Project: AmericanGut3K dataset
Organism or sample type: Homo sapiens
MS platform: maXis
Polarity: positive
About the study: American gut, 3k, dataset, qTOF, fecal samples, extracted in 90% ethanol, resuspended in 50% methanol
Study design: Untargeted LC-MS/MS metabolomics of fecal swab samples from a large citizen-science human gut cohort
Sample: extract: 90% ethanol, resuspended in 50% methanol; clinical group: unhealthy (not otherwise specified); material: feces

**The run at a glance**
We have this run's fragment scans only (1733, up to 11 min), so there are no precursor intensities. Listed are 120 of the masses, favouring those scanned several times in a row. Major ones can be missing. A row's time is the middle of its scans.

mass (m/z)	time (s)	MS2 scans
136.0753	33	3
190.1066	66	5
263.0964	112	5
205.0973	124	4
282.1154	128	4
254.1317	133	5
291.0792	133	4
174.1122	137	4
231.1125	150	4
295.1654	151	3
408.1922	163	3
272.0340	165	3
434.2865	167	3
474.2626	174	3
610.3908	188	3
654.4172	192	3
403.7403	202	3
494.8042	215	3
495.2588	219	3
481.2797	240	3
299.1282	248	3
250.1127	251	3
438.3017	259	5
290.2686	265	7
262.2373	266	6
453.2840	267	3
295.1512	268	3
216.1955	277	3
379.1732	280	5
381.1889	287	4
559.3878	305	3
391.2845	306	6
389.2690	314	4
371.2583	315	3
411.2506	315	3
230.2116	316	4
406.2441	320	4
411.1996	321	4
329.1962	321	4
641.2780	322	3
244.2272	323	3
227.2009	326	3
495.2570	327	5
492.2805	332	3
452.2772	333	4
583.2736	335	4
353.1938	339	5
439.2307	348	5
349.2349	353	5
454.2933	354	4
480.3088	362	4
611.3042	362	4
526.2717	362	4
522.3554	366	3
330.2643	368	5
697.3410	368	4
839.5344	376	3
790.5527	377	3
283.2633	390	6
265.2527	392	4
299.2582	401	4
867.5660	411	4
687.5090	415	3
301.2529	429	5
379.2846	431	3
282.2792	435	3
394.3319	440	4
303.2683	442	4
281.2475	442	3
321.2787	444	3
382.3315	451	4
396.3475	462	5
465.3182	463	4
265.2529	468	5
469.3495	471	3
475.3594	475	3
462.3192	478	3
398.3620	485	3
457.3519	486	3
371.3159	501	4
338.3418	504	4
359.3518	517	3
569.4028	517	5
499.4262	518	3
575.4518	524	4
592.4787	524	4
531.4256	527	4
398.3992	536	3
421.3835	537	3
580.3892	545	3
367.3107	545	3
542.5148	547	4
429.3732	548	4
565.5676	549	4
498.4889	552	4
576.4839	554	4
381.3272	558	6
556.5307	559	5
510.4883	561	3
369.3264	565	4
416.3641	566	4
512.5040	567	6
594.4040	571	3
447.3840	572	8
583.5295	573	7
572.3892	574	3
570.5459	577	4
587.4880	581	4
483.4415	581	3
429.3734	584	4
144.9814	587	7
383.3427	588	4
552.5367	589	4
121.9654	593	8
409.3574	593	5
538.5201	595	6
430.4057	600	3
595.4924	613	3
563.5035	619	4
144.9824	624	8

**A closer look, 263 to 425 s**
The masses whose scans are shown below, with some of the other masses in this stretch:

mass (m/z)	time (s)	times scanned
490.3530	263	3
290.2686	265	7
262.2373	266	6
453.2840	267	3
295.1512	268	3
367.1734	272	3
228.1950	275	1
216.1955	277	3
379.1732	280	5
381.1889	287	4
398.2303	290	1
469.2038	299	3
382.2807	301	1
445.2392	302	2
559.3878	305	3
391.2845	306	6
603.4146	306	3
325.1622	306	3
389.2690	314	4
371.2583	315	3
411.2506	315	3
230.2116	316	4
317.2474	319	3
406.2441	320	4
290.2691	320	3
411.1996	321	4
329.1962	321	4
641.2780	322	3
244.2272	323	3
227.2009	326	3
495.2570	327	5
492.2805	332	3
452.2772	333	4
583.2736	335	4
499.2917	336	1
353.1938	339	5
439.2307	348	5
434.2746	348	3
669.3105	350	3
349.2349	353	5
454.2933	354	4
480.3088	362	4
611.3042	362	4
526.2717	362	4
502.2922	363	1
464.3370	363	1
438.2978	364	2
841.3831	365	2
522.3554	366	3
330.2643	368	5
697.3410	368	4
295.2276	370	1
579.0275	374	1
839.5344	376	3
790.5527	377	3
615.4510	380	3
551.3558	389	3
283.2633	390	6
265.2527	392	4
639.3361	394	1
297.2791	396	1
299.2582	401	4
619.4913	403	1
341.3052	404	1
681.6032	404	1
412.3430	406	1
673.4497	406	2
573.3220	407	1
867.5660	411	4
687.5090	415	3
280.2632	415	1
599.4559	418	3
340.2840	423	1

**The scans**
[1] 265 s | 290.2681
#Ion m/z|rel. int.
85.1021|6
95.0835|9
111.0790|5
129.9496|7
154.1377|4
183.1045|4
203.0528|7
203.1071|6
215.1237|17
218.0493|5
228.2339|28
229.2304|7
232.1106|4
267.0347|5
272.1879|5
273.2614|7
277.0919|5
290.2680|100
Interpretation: Best ion formula, uncertain: C16H36NO3+. A better scan would help confirm this.

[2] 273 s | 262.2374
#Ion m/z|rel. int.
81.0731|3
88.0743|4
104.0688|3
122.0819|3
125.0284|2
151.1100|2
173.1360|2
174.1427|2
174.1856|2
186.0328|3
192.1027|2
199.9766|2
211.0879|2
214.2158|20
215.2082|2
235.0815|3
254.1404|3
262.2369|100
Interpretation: Best ion formula, uncertain: C14H32NO3+.

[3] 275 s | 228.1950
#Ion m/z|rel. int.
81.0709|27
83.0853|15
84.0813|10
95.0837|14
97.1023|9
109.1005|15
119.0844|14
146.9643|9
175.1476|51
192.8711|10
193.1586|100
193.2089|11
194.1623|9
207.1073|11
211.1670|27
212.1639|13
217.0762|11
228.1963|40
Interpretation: Likely formula C13H22O2 ([M+NH4]+, ion C13H26NO2+). A better scan would help confirm this. Confidence 0.76.
Annotated peaks:
  m/z 83.0853 C6H11+
  m/z 109.1005 C8H13+
  m/z 119.0844 C9H11+
  m/z 175.1476 C13H19+ (2 H2O + NH3 lost)
  m/z 193.1586 C13H21O+ (H2O + NH3 lost)
  m/z 212.1639 C12H22NO2+ (CH4 lost)
  m/z 228.1963 C13H26NO2+ precursor

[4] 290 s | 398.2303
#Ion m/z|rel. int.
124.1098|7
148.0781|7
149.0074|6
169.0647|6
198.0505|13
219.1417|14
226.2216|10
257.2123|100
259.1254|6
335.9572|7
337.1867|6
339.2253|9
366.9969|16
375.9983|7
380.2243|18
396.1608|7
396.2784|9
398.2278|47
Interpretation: Best ion formula, uncertain: C17H37NO7P+.

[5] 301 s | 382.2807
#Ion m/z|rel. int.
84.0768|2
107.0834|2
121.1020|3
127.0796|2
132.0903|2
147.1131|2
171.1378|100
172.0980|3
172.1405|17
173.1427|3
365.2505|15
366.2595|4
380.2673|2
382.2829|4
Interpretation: By mass alone: 171.1378 C10H19O2+. Candidate ion formulas, none certain: C18H40NO7+, score 0.33. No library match.

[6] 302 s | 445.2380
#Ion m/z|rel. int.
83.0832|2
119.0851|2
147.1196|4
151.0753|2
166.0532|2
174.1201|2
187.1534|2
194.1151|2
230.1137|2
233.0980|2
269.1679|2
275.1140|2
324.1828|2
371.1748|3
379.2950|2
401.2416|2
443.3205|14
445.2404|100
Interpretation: By mass alone: 151.0753 C9H11O2+, 119.0851 C9H11+. No formula scored well. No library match.

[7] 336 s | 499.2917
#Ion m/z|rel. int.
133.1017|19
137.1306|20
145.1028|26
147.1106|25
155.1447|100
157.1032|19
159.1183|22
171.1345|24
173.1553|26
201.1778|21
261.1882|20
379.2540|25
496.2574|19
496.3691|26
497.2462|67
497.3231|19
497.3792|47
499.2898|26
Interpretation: No formula scored well. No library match.

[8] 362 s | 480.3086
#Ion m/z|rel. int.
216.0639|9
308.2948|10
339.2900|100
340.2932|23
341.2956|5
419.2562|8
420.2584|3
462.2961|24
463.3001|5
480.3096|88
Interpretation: LPE 18:1, C23H46NO7P, [M+H]+; lysophosphatidylethanolamine by its class-specific fragments. Double-bond position and branching are not determined.
Annotated peaks:
  m/z 308.2948 C20H38NO+
  m/z 462.2961 C23H45NO6P+ (H2O lost)
  m/z 480.3096 C23H47NO7P+ precursor

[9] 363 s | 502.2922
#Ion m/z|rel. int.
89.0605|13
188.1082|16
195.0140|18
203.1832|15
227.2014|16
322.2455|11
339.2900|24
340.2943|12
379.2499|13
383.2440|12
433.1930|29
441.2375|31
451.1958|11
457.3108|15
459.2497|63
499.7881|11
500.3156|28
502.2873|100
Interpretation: Appears at about the same time as scan 8, and together they fit one molecule, C23H46NO7P, as [M+H]+ there and [M+Na]+ here. That would make the ion C23H46NNaO7P+.

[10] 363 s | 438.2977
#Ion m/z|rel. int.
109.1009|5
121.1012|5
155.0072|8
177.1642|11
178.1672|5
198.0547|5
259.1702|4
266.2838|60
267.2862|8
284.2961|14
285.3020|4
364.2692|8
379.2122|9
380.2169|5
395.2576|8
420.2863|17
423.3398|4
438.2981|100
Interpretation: Likely the lipid LPE O-16:1 (C21H44NO6P, [M+H]+). Confidence 0.79.
Annotated peaks:
  m/z 109.1009 C8H13+
  m/z 121.1012 C9H13+
  m/z 177.1642 C13H21+
  m/z 266.2838 C18H36N+
  m/z 420.2863 C21H43NO5P+ (H2O lost)
  m/z 438.2981 C21H45NO6P+ precursor

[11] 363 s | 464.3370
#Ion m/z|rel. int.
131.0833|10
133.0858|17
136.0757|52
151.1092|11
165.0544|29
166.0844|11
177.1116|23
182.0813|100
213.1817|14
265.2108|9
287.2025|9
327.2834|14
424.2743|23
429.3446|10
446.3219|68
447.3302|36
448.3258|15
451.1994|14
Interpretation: Likely formula C27H45NO5 ([M+H]+, ion C27H46NO5+). Confidence 0.82. Likely class: Carboxylic acids and derivatives.
Annotated peaks:
  m/z 136.0757 C8H10NO+
  m/z 165.0544 C9H9O3+
  m/z 182.0813 C9H12NO3+
Ranked candidates for C27H45NO5 [M+H]+:
  CCCCCCCCCCCCCCCC(O)CC(=O)NC(Cc1ccc(O)cc1)C(=O)O (in silico), p=11%
  CCCCCCCC(O)CCCCCCCCCC(=O)NC(Cc1ccc(O)cc1)C(=O)O (in silico), p=8%
  not listed, p=81%

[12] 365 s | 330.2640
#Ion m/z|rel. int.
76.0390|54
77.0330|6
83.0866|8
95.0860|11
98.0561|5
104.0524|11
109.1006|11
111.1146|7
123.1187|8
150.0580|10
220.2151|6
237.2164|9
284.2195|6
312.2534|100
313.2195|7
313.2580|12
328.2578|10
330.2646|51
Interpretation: [M+H]+ of C18H35NO4; a weak lead is 3-hydroxyhexadecanoyl glycine, CCCCCCCCCCCCCC(O)CC(=O)NCC(=O)O or something close to it. Confidence 0.58.
Annotated peaks:
  m/z 76.0390 C2H6NO2+
  m/z 95.0860 C7H11+
  m/z 109.1006 C8H13+
  m/z 312.2534 C18H34NO3+ (H2O lost)
  m/z 330.2646 C18H36NO4+ precursor
Ranked candidates for C18H35NO4 [M+H]+:
  3-hydroxyhexadecanoyl glycine, CCCCCCCCCCCCCC(O)CC(=O)NCC(=O)O, p=23%
  not listed, p=77%

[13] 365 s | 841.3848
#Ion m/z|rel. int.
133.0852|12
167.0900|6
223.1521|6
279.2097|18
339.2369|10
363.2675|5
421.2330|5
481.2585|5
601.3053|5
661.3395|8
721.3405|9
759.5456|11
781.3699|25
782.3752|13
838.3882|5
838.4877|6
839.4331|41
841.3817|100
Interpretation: Best ion formula, uncertain: C41H54N8NaO10+. A better scan would help confirm this. Confidence 0.77.
Annotated peaks:
  m/z 223.1521 C9H20N4NaO+
  m/z 279.2097 C21H27+
  m/z 363.2675 C26H35O+
  m/z 782.3752 C41H50N8O8+•
  m/z 841.3817 C41H54N8NaO10+ precursor

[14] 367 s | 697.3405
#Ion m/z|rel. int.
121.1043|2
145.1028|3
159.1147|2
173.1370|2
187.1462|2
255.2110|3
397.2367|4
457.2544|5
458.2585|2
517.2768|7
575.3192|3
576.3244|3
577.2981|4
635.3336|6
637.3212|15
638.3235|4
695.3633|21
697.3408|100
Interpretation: Best ion formula, uncertain: C33H54NaO14+. A better scan would help confirm this.

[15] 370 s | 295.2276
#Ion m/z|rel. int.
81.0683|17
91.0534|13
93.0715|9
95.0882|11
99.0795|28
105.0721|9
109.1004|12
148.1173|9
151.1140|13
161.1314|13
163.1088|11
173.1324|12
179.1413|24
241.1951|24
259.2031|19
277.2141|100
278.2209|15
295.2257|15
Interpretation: Composition C18H31O3+; not identified further.

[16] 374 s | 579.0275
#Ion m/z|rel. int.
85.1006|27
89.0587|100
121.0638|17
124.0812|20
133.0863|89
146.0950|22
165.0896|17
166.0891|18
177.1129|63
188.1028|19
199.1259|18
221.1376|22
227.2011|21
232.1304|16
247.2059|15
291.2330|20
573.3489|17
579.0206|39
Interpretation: By mass alone: 85.1006 C6H13+. No formula scored well. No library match.

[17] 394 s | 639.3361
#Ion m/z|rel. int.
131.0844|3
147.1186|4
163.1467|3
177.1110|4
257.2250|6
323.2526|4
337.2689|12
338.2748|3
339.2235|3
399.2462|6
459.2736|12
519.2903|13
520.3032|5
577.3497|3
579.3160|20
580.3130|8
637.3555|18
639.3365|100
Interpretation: Best ion formula, uncertain: C31H52NaO12+. A better scan would help confirm this.

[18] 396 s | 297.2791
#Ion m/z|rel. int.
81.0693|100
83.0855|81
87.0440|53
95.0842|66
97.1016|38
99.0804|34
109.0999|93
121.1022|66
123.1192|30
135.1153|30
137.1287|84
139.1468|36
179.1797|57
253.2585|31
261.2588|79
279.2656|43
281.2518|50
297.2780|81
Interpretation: Composition C19H37O2+; not identified further.

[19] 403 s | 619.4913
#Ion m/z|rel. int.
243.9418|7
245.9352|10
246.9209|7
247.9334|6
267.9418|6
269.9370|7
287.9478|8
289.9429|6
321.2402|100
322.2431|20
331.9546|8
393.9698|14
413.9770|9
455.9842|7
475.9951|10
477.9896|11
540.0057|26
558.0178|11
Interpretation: Composition C36H68NaO6+; not identified further. Much of the strong signal is not assigned to this ion.

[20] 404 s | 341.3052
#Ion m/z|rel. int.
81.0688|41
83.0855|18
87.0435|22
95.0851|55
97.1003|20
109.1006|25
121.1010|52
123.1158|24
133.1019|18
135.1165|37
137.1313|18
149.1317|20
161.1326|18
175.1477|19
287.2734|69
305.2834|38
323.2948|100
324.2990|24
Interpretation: Likely formula C21H40O3 ([M+H]+, ion C21H41O3+). Confidence 0.98.
Annotated peaks:
  m/z 81.0688 C6H9+
  m/z 83.0855 C6H11+
  m/z 87.0435 C4H7O2+
  m/z 95.0851 C7H11+
  m/z 97.1003 C7H13+
  m/z 109.1006 C8H13+
  m/z 121.1010 C9H13+
  m/z 123.1158 C9H15+
  m/z 135.1165 C10H15+
  m/z 137.1313 C10H17+
  m/z 149.1317 C11H17+
  m/z 161.1326 C12H17+
  m/z 175.1477 C13H19+
  m/z 287.2734 C21H35+ (3 H2O lost)
  m/z 305.2834 C21H37O+ (2 H2O lost)
Ranked candidates for C21H40O3 [M+H]+:
  henicosa-12,15-diene-1,2,4-triol, CCCCCC=CCC=CCCCCCCCC(O)CC(O)CO, p=27%
  henicosa-12,15-diene-1,2,3-triol, CCCCCC=CCC=CCCCCCCCCC(O)C(O)CO, p=5%
  not listed, p=68%

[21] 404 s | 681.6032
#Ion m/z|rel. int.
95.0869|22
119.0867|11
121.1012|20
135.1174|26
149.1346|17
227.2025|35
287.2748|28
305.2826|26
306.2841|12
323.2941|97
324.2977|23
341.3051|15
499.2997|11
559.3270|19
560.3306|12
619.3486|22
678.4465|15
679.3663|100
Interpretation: Comes out with scan 20, and together they fit one molecule, C21H40O3, as [M+H]+ there and [2M+H]+ here. The ion is then C42H81O6+.

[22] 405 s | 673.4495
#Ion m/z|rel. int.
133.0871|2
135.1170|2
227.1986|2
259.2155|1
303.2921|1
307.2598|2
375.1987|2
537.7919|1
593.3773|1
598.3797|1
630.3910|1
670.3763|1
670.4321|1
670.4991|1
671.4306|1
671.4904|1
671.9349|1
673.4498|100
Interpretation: Best ion formula, uncertain: C36H65O11+. A better scan would help confirm this.

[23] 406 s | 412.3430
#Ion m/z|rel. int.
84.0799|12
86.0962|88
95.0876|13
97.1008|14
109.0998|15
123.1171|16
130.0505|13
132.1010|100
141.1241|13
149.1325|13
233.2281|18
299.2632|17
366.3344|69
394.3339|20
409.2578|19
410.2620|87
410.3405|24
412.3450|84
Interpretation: By mass alone: 149.1325 C11H17+, 97.1008 C7H13+, 86.0962 C5H12N+. No formula scored well. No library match.

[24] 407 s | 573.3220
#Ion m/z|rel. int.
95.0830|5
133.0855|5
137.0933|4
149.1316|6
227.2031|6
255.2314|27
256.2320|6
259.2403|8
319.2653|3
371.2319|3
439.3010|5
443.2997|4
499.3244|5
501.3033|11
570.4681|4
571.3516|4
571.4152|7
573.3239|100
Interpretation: By mass alone: 149.1316 C11H17+, 133.0855 C6H13O3+. No formula scored well. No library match.

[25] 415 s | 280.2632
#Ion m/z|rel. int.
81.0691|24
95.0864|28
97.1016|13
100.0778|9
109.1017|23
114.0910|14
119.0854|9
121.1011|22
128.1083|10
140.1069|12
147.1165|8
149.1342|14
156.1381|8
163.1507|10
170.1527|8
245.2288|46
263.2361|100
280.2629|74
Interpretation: Tentatively the lipid FA 18:2 amide (C18H33NO, [M+H]+). Confidence 0.56.
Annotated peaks:
  m/z 81.0691 C6H9+
  m/z 97.1016 C7H13+
  m/z 109.1017 C8H13+
  m/z 114.0910 C6H12NO+
  m/z 119.0854 C9H11+
  m/z 121.1011 C9H13+
  m/z 140.1069 C8H14NO+
  m/z 147.1165 C11H15+
  m/z 156.1381 C9H18NO+
  m/z 170.1527 C10H20NO+
  m/z 263.2361 C18H31O+ (NH3 lost)
  m/z 280.2629 C18H34NO+ precursor

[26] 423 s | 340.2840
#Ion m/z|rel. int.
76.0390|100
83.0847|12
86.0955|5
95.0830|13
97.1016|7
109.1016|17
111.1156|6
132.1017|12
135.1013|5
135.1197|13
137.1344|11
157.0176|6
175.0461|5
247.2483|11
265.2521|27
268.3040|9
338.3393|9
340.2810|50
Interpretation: Neutral losses: C2H5NO2 to 265.2521. By mass alone: 135.1013 C6H15O3+, 132.1017 C6H14NO2+, 76.0390 C2H6NO2+. Candidate ion formulas, none certain: C20H38NO3+, score 0.28. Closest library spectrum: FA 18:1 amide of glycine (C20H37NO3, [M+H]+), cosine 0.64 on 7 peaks; too weak to name it.

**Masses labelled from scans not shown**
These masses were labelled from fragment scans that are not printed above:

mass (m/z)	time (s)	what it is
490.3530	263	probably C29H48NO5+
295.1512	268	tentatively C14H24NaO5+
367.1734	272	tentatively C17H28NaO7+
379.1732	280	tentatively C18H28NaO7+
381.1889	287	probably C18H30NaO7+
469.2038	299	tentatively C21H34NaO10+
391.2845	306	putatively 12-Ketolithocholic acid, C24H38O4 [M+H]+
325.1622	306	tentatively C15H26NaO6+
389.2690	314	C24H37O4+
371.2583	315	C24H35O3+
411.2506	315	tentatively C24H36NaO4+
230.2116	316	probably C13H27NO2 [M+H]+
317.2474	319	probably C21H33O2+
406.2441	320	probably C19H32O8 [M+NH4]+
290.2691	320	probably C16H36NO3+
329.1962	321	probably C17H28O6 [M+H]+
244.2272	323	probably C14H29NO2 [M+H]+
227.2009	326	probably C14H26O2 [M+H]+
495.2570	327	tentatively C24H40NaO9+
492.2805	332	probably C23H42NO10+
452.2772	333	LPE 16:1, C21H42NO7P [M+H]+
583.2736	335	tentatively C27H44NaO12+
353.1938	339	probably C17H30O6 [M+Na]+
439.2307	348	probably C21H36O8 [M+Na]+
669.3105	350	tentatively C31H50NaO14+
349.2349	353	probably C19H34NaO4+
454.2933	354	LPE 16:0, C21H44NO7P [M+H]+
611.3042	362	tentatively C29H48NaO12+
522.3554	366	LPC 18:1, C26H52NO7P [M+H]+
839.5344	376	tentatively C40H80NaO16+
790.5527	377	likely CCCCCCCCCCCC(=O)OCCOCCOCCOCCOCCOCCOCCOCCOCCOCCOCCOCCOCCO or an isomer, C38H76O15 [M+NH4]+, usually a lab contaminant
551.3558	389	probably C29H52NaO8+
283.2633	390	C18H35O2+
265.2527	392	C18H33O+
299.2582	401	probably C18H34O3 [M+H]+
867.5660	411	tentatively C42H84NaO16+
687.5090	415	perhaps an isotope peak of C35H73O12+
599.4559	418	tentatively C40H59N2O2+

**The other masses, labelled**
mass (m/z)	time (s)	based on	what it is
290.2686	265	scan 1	tentatively C16H36NO3+
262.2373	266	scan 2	tentatively C14H32NO3+
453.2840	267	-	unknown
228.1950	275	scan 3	probably C13H22O2 [M+NH4]+
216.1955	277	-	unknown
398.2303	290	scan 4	tentatively C17H37NO7P+
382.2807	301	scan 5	unknown
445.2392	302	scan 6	unknown
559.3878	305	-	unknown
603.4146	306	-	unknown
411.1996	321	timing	probably [M+Na]+ of the molecule that gives 406.2441 (C19H32O8)
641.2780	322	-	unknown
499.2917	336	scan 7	unknown
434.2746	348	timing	probably [M+NH4]+ of the molecule that gives 439.2307 (C21H36O8)
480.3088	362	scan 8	LPE 18:1, C23H46NO7P [M+H]+
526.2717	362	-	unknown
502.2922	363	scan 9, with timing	probably [M+Na]+ of the molecule that gives 480.3088 (LPE 18:1)
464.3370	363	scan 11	probably C27H45NO5 [M+H]+
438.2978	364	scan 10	likely LPE O-16:1, C21H44NO6P [M+H]+
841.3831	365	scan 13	tentatively C41H54N8NaO10+
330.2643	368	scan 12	tentatively 3-hydroxyhexadecanoyl glycine or an isomer, C18H35NO4 [M+H]+
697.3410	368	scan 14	tentatively C33H54NaO14+
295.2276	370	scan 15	probably C18H31O3+
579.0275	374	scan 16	unknown
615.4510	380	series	likely a PEG-type polymer or detergent, in a series with steps of C2H4O
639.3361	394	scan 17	tentatively C31H52NaO12+
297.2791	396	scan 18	probably C19H37O2+
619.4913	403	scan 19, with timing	probably [2M+Na]+ of the molecule that gives 299.2582 (C18H34O3)
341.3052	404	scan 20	probably C21H40O3 [M+H]+
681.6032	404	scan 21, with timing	probably [2M+H]+ of the molecule that gives 341.3052 (C21H40O3)
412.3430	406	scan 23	unknown
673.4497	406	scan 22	tentatively C36H65O11+
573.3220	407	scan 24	unknown
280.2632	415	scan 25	tentatively FA 18:2 amide, C18H33NO [M+H]+
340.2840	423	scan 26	unknown

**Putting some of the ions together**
- At 320 s, 2 masses probably come from one molecule, C19H32O8: 406.2441 [M+NH4]+ and 411.1996 [M+Na]+.
- At 348 s, 2 masses probably come from one molecule, C21H36O8: 439.2307 [M+Na]+ and 434.2746 [M+NH4]+.
- At 362 s, 2 masses probably come from one molecule, LPE 18:1 (C23H46NO7P): 480.3088 [M+H]+ and 502.2922 [M+Na]+.
- At 401 s, 2 masses probably come from one molecule, C18H34O3: 299.2582 [M+H]+ and 619.4913 [2M+Na]+.
- At 404 s, 2 masses probably come from one molecule, C21H40O3: 341.3052 [M+H]+ and 681.6032 [2M+H]+.